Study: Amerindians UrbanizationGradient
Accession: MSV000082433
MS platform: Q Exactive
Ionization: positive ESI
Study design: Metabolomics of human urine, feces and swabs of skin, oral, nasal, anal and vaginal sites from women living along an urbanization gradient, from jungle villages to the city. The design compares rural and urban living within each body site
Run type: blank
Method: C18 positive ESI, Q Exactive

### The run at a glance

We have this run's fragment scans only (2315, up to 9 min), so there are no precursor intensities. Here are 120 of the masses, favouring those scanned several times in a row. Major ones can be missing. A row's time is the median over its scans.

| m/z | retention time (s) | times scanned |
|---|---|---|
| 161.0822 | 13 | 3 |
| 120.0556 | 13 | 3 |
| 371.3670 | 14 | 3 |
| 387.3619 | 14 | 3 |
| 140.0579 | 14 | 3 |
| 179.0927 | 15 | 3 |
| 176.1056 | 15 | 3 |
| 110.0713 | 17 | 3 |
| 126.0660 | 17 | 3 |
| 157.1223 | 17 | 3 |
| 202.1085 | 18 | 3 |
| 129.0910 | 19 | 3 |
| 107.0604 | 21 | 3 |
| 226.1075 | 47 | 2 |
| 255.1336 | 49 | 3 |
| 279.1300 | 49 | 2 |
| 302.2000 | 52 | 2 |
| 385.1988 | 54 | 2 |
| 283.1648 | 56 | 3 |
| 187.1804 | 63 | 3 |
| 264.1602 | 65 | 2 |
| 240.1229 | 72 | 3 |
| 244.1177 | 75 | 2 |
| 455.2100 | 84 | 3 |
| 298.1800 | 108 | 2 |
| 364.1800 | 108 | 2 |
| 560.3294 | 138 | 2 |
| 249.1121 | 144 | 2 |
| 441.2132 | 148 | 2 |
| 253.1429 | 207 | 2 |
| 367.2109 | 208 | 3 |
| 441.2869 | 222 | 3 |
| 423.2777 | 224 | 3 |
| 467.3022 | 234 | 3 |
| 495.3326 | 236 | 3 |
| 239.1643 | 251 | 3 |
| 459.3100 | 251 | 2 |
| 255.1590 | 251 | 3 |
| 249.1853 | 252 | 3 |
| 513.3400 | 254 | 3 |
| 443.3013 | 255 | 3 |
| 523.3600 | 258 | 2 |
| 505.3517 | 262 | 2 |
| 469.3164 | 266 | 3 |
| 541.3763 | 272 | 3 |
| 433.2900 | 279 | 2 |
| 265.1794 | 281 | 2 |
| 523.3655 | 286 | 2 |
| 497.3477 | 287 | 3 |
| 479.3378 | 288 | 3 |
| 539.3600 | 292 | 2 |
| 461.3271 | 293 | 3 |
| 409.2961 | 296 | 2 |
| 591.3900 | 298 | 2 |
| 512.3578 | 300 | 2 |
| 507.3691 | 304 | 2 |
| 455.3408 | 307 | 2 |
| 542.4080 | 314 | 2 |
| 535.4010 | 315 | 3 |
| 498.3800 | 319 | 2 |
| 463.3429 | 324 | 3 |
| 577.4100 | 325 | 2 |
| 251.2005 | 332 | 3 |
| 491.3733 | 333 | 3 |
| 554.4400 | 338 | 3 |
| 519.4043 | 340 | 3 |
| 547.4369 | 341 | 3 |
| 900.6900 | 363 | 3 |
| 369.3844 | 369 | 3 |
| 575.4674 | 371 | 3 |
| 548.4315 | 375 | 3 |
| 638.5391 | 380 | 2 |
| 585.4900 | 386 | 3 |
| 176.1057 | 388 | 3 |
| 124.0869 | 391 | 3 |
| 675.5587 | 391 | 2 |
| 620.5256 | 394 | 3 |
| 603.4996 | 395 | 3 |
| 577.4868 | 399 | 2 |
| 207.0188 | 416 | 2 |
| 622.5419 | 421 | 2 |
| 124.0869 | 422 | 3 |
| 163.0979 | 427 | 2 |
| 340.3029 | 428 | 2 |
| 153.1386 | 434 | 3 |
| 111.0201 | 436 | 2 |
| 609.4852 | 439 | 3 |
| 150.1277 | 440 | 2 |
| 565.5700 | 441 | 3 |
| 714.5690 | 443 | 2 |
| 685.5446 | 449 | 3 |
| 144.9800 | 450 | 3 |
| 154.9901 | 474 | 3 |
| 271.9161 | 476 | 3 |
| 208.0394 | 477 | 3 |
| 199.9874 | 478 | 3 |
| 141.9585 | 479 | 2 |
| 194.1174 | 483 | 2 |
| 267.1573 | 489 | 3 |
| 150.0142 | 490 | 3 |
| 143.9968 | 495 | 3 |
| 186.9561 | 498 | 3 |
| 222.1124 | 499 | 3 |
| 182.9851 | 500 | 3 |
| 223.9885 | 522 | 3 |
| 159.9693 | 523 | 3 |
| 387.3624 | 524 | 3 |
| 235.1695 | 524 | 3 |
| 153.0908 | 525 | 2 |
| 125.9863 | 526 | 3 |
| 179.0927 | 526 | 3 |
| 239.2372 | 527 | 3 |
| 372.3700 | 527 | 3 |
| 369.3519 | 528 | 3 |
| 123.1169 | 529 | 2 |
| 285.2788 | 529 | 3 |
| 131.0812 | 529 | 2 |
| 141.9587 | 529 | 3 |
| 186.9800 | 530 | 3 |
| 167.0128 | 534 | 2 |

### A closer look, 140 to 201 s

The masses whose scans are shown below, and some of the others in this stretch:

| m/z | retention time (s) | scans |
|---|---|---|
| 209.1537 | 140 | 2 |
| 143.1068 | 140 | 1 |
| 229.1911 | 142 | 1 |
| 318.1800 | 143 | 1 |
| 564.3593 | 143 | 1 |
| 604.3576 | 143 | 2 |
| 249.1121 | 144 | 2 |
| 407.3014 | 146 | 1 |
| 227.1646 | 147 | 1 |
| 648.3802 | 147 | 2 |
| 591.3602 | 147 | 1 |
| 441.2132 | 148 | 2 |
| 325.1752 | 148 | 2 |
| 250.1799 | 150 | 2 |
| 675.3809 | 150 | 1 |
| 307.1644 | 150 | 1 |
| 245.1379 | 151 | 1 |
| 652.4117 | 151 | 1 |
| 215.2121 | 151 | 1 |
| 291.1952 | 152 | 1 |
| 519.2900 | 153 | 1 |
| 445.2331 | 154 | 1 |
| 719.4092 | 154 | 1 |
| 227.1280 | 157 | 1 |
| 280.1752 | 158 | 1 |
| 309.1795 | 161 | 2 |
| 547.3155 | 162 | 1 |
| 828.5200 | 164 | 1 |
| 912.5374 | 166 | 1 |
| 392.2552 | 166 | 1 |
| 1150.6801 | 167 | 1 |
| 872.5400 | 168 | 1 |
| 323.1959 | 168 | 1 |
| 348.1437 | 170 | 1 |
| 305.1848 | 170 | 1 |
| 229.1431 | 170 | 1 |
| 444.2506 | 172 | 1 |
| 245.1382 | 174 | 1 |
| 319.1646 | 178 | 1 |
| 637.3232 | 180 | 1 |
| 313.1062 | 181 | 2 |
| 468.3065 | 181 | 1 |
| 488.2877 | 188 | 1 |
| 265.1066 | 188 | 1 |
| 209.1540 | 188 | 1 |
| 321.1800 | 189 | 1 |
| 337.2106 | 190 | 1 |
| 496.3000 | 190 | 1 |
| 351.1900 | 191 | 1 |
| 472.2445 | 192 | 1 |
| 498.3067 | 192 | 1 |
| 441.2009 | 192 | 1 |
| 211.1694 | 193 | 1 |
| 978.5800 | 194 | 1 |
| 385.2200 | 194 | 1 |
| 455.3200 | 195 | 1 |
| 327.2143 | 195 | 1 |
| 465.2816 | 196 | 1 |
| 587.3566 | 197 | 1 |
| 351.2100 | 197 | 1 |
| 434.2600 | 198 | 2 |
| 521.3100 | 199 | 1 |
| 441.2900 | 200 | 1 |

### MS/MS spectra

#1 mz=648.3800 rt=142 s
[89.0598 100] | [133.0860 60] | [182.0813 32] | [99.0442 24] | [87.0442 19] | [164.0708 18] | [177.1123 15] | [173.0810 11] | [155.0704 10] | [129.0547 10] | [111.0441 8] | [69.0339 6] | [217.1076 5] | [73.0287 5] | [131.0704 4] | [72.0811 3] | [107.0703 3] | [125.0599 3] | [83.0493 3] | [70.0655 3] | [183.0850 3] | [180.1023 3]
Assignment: Best ion formula, uncertain: C28H58NO15+. Confidence 0.88.
Assigned peaks:
- 69.0339 C4H5O+
- 73.0287 C3H5O2+
- 87.0442 C4H7O2+
- 89.0598 C4H9O2+
- 99.0442 C5H7O2+
- 111.0441 C6H7O2+
- 129.0547 C6H9O3+
- 155.0704 C8H11O3+
- 164.0708 C9H10NO2+
- 173.0810 C8H13O4+
- 177.1123 C8H17O4+
- 182.0813 C9H12NO3+
- 217.1076 C10H17O5+

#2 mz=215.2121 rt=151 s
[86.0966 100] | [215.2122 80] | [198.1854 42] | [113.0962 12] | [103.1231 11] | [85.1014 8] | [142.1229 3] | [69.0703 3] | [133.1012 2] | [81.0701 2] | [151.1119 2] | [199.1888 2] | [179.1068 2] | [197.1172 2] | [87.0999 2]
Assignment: Likely formula C12H26N2O ([M+H]+, ion C12H27N2O+). Confidence 0.99. Class: Carboximidic acids and derivatives.
Assigned peaks:
- 85.1014 C6H13+
- 86.0966 C5H12N+
- 103.1231 C5H15N2+
- 113.0962 C7H13O+
- 198.1854 C12H24NO+ loss of NH3
- 215.2122 precursor

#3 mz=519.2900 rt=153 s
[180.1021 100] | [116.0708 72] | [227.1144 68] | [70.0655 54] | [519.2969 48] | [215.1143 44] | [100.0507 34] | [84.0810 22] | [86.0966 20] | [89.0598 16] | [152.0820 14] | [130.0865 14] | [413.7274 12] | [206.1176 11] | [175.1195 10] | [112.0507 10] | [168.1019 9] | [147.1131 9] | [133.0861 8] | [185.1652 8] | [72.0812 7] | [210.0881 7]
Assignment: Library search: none. No formula scored well. Low-mass fragments fit 116.0708 C5H10NO2+, 89.0598 C4H9O2+, 86.0966 C5H12N+, 84.0810 C5H10N+, 72.0812 C4H10N+, 70.0655 C4H8N+.

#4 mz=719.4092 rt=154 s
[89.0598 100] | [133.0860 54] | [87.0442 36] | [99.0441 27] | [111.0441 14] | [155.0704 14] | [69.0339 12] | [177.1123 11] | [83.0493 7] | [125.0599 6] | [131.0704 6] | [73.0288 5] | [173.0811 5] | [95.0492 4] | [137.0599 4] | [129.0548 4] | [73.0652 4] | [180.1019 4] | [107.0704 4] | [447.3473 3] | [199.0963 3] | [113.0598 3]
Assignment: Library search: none. No formula scored well. Low-mass fragments fit 89.0598 C4H9O2+, 87.0442 C4H7O2+, 73.0288 C3H5O2+, 69.0339 C4H5O+.

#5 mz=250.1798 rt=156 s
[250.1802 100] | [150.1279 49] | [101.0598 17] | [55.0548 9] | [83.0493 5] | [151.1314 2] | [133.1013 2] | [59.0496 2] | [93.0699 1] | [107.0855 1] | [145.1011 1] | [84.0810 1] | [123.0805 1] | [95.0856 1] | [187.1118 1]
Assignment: Ion formula C15H24NO2+; adduct and structure open. Confidence 0.96.
Assigned peaks:
- 55.0548 C4H7+
- 83.0493 C5H7O+
- 101.0598 C5H9O2+
- 150.1279 C10H16N+
- 250.1802 precursor

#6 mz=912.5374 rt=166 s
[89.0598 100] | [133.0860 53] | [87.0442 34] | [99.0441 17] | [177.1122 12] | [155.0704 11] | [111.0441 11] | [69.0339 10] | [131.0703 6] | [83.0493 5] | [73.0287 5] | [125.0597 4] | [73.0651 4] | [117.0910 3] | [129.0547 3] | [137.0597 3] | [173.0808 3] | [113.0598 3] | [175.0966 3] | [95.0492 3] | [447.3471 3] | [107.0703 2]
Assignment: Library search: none. No formula scored well. Low-mass fragments fit 89.0598 C4H9O2+, 87.0442 C4H7O2+.

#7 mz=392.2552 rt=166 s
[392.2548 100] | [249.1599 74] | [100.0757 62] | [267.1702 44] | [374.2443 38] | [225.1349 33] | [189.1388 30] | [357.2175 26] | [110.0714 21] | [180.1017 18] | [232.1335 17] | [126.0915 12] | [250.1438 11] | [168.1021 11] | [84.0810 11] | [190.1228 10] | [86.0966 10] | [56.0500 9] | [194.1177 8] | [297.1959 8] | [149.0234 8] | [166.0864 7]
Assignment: Likely formula C21H33N3O4 ([M+H]+, ion C21H34N3O4+). Confidence 0.73.
Assigned peaks:
- 56.0500 C3H6N+
- 84.0810 C5H10N+
- 86.0966 C5H12N+
- 100.0757 C5H10NO+
- 110.0714 C5H8N3+
- 126.0915 C7H12NO+
- 149.0234 C8H5O3+
- 166.0864 C9H12NO2+
- 168.1021 C9H14NO2+
- 180.1017 C10H14NO2+
- 189.1388 C12H17N2+
- 190.1228 C12H16NO+
- 194.1177 C11H16NO2+
- 225.1349 C12H19NO3+•
- 232.1335 C14H18NO2+
- 249.1599 C14H21N2O2+
- 250.1438 C14H20NO3+
- 267.1702 C14H23N2O3+
- 297.1959 C19H25N2O+
- 357.2175 C21H29N2O3+ loss of H2O + NH3
- 374.2443 C21H32N3O3+ loss of H2O
- 392.2548 precursor

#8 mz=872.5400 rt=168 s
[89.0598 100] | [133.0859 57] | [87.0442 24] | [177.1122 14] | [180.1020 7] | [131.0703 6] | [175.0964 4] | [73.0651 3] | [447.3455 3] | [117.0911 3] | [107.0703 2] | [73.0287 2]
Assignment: Likely OCCOCCOCCOCCOCCOCCOCCOCCOCCOCCOCCOCCOCCOCCOCCOCCOCCOCCOCCO (C38H78O20, [M+NH4]+). Confidence 0.73. Class: Organooxygen compounds.
Candidates for C38H78O20 [M+NH4]+, with the chance of each:
- 0.73 OCCOCCOCCOCCOCCOCCOCCOCCOCCOCCOCCOCCOCCOCCOCCOCCOCCOCCOCCO
- 0.27 none of these
Assigned peaks:
- 87.0442 C4H7O2+
- 89.0598 C4H9O2+
- 131.0703 C6H11O3+
- 177.1122 C8H17O4+
- 180.1020 C10H14NO2+

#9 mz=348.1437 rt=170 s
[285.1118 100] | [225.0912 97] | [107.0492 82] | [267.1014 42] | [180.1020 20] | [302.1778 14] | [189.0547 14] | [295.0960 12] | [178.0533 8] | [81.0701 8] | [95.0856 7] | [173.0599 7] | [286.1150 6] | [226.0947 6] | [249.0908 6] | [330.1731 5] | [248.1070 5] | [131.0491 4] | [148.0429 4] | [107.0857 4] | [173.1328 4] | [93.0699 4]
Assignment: Likely formula C18H18O6 ([M+NH4]+, ion C18H22NO6+). Confidence 0.97.
Assigned peaks:
- 81.0701 C6H9+
- 95.0856 C7H11+
- 107.0492 C7H7O+
- 131.0491 C9H7O+
- 173.0599 C11H9O2+
- 180.1020 C10H14NO2+
- 189.0547 C11H9O3+
- 225.0912 C15H13O2+
- 248.1070 C17H14NO+
- 249.0908 C17H13O2+
- 267.1014 C17H15O3+
- 285.1118 C17H17O4+ loss of CH5NO2
- 295.0960 C18H15O4+ loss of 2 H2O + NH3

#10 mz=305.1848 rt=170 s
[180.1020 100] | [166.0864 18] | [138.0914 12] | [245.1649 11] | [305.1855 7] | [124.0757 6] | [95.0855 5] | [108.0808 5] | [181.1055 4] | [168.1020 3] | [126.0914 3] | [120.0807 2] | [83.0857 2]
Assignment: Ion formula C17H25N2O3+; adduct and structure open. Confidence 0.98.
Assigned peaks:
- 95.0855 C7H11+
- 108.0808 C7H10N+
- 124.0757 C7H10NO+
- 138.0914 C8H12NO+
- 166.0864 C9H12NO2+
- 180.1020 C10H14NO2+
- 245.1649 C15H21N2O+ loss of C2H4O2
- 305.1855 precursor

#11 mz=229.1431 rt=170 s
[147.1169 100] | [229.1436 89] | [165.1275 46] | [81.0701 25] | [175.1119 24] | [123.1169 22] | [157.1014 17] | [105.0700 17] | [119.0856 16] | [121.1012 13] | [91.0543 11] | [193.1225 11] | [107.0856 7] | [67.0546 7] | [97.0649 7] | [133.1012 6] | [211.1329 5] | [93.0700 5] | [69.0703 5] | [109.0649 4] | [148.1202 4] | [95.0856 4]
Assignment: [M+H]+ of FA 12:2;O2, C12H20O4; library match, given at the level the spectrum supports.
Assigned peaks:
- 67.0546 C5H7+
- 69.0703 C5H9+
- 81.0701 C6H9+
- 91.0543 C7H7+
- 93.0700 C7H9+
- 95.0856 C7H11+
- 97.0649 C6H9O+
- 105.0700 C8H9+
- 107.0856 C8H11+
- 109.0649 C7H9O+
- 119.0856 C9H11+
- 123.1169 C9H15+
- 147.1169 C11H15+
- 157.1014 C12H13+
- 165.1275 C11H17O+ loss of CH2O2 + H2O
- 175.1119 C12H15O+ loss of 3 H2O
- 193.1225 C12H17O2+ loss of 2 H2O
- 229.1436 precursor

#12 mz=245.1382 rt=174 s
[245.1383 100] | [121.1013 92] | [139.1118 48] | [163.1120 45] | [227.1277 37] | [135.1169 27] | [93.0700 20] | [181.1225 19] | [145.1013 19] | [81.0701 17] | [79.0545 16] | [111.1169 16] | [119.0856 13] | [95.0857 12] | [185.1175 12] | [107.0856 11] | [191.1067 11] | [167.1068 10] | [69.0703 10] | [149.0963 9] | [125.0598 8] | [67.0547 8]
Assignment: Likely formula C12H20O5 ([M+H]+, ion C12H21O5+). Confidence 0.94.
Candidates for C12H20O5 [M+H]+, with the chance of each:
- 0.09 Pandangolide 1a, CC1CCCCCC(O)C(=O)C(O)CC(=O)O1
- 0.05 6-[5-(carboxymethyl)oxolan-2-yl]hexanoic acid, O=C(O)CCCCCC1CCC(CC(=O)O)O1
- 0.03 O=C(O)CCCCCCCC1OC(=O)CC1O
- 0.83 none of these
Assigned peaks:
- 67.0547 C5H7+
- 69.0703 C5H9+
- 79.0545 C6H7+
- 81.0701 C6H9+
- 93.0700 C7H9+
- 95.0857 C7H11+
- 107.0856 C8H11+
- 111.1169 C8H15+
- 119.0856 C9H11+
- 125.0598 C7H9O2+
- 135.1169 C10H15+
- 139.1118 C9H15O+
- 145.1013 C11H13+
- 149.0963 C10H13O+
- 163.1120 C11H15O+
- 167.1068 C10H15O2+ loss of C2H6O3
- 181.1225 C11H17O2+ loss of CH2O2 + H2O
- 185.1175 C10H17O3+ loss of C2H4O2
- 191.1067 C12H15O2+ loss of 3 H2O
- 227.1277 C12H19O4+ loss of H2O
- 245.1383 precursor

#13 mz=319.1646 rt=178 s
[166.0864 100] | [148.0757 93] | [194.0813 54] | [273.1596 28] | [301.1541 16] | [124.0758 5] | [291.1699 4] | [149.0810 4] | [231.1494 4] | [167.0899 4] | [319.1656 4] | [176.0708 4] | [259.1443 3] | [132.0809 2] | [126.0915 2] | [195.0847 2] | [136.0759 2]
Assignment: Likely formula C17H22N2O4 ([M+H]+, ion C17H23N2O4+). Confidence 0.96.
Assigned peaks:
- 124.0758 C7H10NO+
- 148.0757 C9H10NO+
- 166.0864 C9H12NO2+
- 194.0813 C10H12NO3+
- 231.1494 C14H19N2O+ loss of C3H4O3
- 273.1596 C16H21N2O2+ loss of CH2O2
- 291.1699 C16H23N2O3+ loss of CO
- 301.1541 C17H21N2O3+ loss of H2O
- 319.1656 precursor

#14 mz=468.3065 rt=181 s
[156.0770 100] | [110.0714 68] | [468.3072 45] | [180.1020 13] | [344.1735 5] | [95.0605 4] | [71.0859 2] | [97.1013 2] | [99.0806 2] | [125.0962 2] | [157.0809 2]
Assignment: Likely formula C24H41N3O6 ([M+H]+, ion C24H42N3O6+). Confidence 0.95.
Assigned peaks:
- 110.0714 C5H8N3+
- 156.0770 C6H10N3O2+
- 180.1020 C10H14NO2+
- 468.3072 precursor

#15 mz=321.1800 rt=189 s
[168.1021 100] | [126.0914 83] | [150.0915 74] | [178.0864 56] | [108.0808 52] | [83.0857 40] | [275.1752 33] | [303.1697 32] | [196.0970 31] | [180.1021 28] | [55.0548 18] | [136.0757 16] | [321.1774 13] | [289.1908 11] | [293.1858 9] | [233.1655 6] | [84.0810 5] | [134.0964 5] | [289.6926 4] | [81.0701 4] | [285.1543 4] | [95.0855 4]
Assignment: Likely formula C17H24N2O4 ([M+H]+, ion C17H25N2O4+). Confidence 0.90.
Assigned peaks:
- 55.0548 C4H7+
- 81.0701 C6H9+
- 83.0857 C6H11+
- 84.0810 C5H10N+
- 95.0855 C7H11+
- 108.0808 C7H10N+
- 126.0914 C7H12NO+
- 134.0964 C9H12N+
- 136.0757 C8H10NO+
- 150.0915 C9H12NO+
- 168.1021 C9H14NO2+
- 178.0864 C10H12NO2+
- 180.1021 C10H14NO2+
- 196.0970 C10H14NO3+
- 233.1655 C14H21N2O+ loss of C3H4O3
- 275.1752 C16H23N2O2+ loss of CH2O2
- 293.1858 C16H25N2O3+ loss of CO
- 303.1697 C17H23N2O3+ loss of H2O
- 321.1774 precursor

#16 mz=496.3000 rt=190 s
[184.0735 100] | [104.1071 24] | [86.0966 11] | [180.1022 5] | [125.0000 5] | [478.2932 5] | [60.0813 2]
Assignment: Lipid PC 15:0 (C23H46NO8P, [M+H]+); chains and positions are not fixed. Confidence 0.95.
Assigned peaks:
- 86.0966 C5H12N+
- 104.1071 C5H14NO+
- 125.0000 C2H6O4P+
- 180.1022 C10H14NO2+
- 184.0735 C5H15NO4P+
- 478.2932 C23H45NO7P+ loss of H2O

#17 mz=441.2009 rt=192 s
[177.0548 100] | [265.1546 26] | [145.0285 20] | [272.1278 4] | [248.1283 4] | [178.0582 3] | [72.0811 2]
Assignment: Level 3: C24H28N2O6 | [M+H]+ | Diferuloyl putrescine or isomer | COc1cc(C=CC(=O)NCCCCNC(=O)C=Cc2ccc(O)c(OC)c2)ccc1O.
Assigned peaks:
- 145.0285 C9H5O2+
- 177.0548 C10H9O3+
- 248.1283 C14H18NO3+
- 265.1546 C14H21N2O3+

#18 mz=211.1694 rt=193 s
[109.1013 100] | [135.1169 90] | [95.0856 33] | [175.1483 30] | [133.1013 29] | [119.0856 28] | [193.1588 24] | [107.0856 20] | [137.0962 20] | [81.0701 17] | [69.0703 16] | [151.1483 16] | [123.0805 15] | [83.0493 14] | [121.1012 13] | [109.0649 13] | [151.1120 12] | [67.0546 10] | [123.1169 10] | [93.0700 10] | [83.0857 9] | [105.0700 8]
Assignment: Level 3: related to the [M+H-H2O]+ ion of 12-Hydroxy lauric acid, O=C(O)CCCCCCCCCCCO, with +C (+12.0000 Da). Ion formula C13H23O2+. The formula is firmer than the structure.
Assigned peaks:
- 67.0546 C5H7+
- 69.0703 C5H9+
- 81.0701 C6H9+
- 83.0493 C5H7O+
- 83.0857 C6H11+
- 93.0700 C7H9+
- 95.0856 C7H11+
- 105.0700 C8H9+
- 107.0856 C8H11+
- 109.0649 C7H9O+
- 109.1013 C8H13+
- 123.0805 C8H11O+ loss of C5H12O
- 123.1169 C9H15+ loss of C4H8O2
- 135.1169 C10H15+ loss of C3H8O2
- 137.0962 C9H13O+ loss of C4H10O
- 151.1120 C10H15O+ loss of C3H8O
- 151.1483 C11H19+ loss of C2H4O2
- 175.1483 C13H19+ loss of 2 H2O
- 193.1588 C13H21O+ loss of H2O

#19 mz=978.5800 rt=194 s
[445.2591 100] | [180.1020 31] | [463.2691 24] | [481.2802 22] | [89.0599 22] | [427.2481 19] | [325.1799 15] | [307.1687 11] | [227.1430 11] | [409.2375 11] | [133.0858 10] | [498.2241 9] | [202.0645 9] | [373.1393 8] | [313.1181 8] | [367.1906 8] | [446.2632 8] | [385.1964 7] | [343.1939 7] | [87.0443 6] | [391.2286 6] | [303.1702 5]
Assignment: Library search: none. No formula scored well. Low-mass fragments fit 89.0599 C4H9O2+, 87.0443 C4H7O2+.

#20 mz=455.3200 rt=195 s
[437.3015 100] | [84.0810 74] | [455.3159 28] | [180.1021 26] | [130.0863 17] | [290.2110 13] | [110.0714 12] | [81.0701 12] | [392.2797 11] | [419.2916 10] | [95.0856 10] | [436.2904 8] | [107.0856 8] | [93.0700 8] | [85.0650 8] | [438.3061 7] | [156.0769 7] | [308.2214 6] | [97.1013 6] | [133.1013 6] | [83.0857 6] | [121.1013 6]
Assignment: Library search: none. No formula scored well. Low-mass fragments fit 107.0856 C8H11+, 97.1013 C7H13+, 95.0856 C7H11+, 93.0700 C7H9+, 84.0810 C5H10N+, 83.0857 C6H11+, 81.0701 C6H9+.

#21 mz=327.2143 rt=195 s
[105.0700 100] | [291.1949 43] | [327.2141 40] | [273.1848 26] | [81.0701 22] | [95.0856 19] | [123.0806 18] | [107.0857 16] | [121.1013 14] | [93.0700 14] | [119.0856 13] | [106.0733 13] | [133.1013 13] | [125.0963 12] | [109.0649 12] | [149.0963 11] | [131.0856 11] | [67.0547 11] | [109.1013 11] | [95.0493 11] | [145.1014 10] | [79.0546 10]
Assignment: Ion formula C18H31O5+; adduct and structure open. Confidence 1.00.
Assigned peaks:
- 67.0547 C5H7+
- 79.0546 C6H7+
- 81.0701 C6H9+
- 93.0700 C7H9+
- 95.0493 C6H7O+
- 95.0856 C7H11+
- 105.0700 C8H9+
- 107.0857 C8H11+
- 109.0649 C7H9O+
- 109.1013 C8H13+
- 119.0856 C9H11+
- 123.0806 C8H11O+
- 125.0963 C8H13O+
- 131.0856 C10H11+
- 145.1014 C11H13+
- 149.0963 C10H13O+
- 273.1848 C18H25O2+ loss of 3 H2O
- 291.1949 C18H27O3+ loss of 2 H2O
- 327.2141 precursor

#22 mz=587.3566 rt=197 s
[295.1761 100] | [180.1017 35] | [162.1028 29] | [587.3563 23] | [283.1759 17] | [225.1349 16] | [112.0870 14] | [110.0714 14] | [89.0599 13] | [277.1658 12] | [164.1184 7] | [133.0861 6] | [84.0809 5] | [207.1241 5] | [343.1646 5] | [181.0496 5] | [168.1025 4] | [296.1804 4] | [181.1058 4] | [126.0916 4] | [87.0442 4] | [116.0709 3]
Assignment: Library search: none. No formula scored well. Low-mass fragments fit 89.0599 C4H9O2+, 84.0809 C5H10N+.

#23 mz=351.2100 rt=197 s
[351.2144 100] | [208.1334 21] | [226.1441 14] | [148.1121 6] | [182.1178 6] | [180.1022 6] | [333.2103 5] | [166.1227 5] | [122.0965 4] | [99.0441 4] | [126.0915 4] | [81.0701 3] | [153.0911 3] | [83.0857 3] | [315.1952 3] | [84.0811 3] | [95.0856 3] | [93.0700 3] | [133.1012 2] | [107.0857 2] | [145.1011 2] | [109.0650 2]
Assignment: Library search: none. No formula scored well. Low-mass fragments fit 148.1121 C10H14N+, 145.1011 C11H13+, 122.0965 C8H12N+, 107.0857 C8H11+, 95.0856 C7H11+, 93.0700 C7H9+, 84.0811 C5H10N+, 83.0857 C6H11+, 81.0701 C6H9+.

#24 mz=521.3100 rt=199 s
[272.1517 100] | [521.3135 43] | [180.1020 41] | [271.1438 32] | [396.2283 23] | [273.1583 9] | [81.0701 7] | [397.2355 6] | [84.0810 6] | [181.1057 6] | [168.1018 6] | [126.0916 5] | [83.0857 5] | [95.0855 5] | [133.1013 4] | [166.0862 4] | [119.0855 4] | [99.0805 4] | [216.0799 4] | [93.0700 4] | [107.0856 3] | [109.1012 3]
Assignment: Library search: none. No formula scored well. Low-mass fragments fit 84.0810 C5H10N+, 81.0701 C6H9+.

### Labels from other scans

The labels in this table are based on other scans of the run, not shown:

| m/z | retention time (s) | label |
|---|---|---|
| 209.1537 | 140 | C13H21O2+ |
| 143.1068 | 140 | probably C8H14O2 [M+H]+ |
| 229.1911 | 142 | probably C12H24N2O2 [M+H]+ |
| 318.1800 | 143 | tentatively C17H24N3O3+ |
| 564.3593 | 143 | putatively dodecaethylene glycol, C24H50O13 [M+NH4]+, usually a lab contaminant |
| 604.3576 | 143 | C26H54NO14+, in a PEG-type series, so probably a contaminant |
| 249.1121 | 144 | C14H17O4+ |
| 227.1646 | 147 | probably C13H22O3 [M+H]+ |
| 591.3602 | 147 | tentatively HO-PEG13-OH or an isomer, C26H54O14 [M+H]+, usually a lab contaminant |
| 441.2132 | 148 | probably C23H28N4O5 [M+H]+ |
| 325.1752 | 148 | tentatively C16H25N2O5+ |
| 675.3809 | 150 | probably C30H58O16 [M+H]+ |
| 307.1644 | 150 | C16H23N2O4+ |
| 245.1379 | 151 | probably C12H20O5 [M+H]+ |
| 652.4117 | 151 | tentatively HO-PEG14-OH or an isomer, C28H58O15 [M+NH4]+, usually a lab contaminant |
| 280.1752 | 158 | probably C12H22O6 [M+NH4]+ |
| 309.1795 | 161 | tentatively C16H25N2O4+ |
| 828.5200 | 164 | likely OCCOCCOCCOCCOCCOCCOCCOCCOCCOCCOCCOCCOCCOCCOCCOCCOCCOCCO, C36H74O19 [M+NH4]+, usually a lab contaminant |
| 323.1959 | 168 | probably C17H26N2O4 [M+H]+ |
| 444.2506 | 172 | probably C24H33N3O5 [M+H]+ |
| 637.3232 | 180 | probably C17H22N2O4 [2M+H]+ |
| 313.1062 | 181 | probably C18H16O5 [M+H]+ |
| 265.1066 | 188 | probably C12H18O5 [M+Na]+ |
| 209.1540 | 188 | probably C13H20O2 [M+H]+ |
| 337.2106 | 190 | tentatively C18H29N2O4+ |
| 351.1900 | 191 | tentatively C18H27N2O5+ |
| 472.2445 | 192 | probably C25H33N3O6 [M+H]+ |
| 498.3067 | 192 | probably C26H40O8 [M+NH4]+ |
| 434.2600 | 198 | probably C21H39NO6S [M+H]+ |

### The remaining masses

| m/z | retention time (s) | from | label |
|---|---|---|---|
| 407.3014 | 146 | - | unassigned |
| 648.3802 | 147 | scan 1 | tentatively C28H58NO15+, in a PEG-type series, so probably a contaminant |
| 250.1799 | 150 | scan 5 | C15H24NO2+ |
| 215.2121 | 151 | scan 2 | probably C12H26N2O [M+H]+ |
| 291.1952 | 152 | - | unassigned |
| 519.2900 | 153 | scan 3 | unassigned |
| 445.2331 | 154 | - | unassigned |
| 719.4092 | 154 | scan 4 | unassigned |
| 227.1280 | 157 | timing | probably [M+H-2H2O]+ of the molecule that gives 280.1752 (C12H22O6) |
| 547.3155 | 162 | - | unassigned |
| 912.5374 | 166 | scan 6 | unassigned |
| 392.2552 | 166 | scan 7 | probably C21H33N3O4 [M+H]+ |
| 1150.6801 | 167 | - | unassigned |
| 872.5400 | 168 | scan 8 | likely OCCOCCOCCOCCOCCOCCOCCOCCOCCOCCOCCOCCOCCOCCOCCOCCOCCOCCOCCO, C38H78O20 [M+NH4]+, usually a lab contaminant |
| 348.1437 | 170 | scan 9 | probably C18H18O6 [M+NH4]+ |
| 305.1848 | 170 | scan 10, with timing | probably [M+H-H2O]+ of the molecule that gives 323.1959 (C17H26N2O4) |
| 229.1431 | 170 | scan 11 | putatively FA 12:2;O2, C12H20O4 [M+H]+ |
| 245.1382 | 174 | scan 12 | probably C12H20O5 [M+H]+ |
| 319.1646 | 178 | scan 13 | probably C17H22N2O4 [M+H]+ |
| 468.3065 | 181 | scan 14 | probably C24H41N3O6 [M+H]+ |
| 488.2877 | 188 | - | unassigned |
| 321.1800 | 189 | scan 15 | probably C17H24N2O4 [M+H]+ |
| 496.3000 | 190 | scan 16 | PC 15:0, C23H46NO8P [M+H]+ |
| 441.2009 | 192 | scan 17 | tentatively Diferuloyl putrescine or an isomer, C24H28N2O6 [M+H]+ |
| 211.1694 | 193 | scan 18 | C13H23O2+ |
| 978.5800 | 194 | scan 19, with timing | probably [2M+NH4]+ of the molecule that gives 498.3067 (C26H40O8) |
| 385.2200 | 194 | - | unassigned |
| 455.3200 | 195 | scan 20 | unassigned |
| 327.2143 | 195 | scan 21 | C18H31O5+ |
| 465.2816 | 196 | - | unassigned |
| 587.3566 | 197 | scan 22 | unassigned |
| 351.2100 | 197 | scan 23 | unassigned |
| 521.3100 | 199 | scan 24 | unassigned |
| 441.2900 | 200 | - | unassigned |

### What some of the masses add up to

- At 158 s, 2 masses probably come from one molecule, C12H22O6: 280.1752 [M+NH4]+ and 227.1280 [M+H-2H2O]+.
- At 168 s, 2 masses probably come from one molecule, C17H26N2O4: 323.1959 [M+H]+ and 305.1848 [M+H-H2O]+.
- At 192 s, 2 masses probably come from one molecule, C26H40O8: 498.3067 [M+NH4]+ and 978.5800 [2M+NH4]+.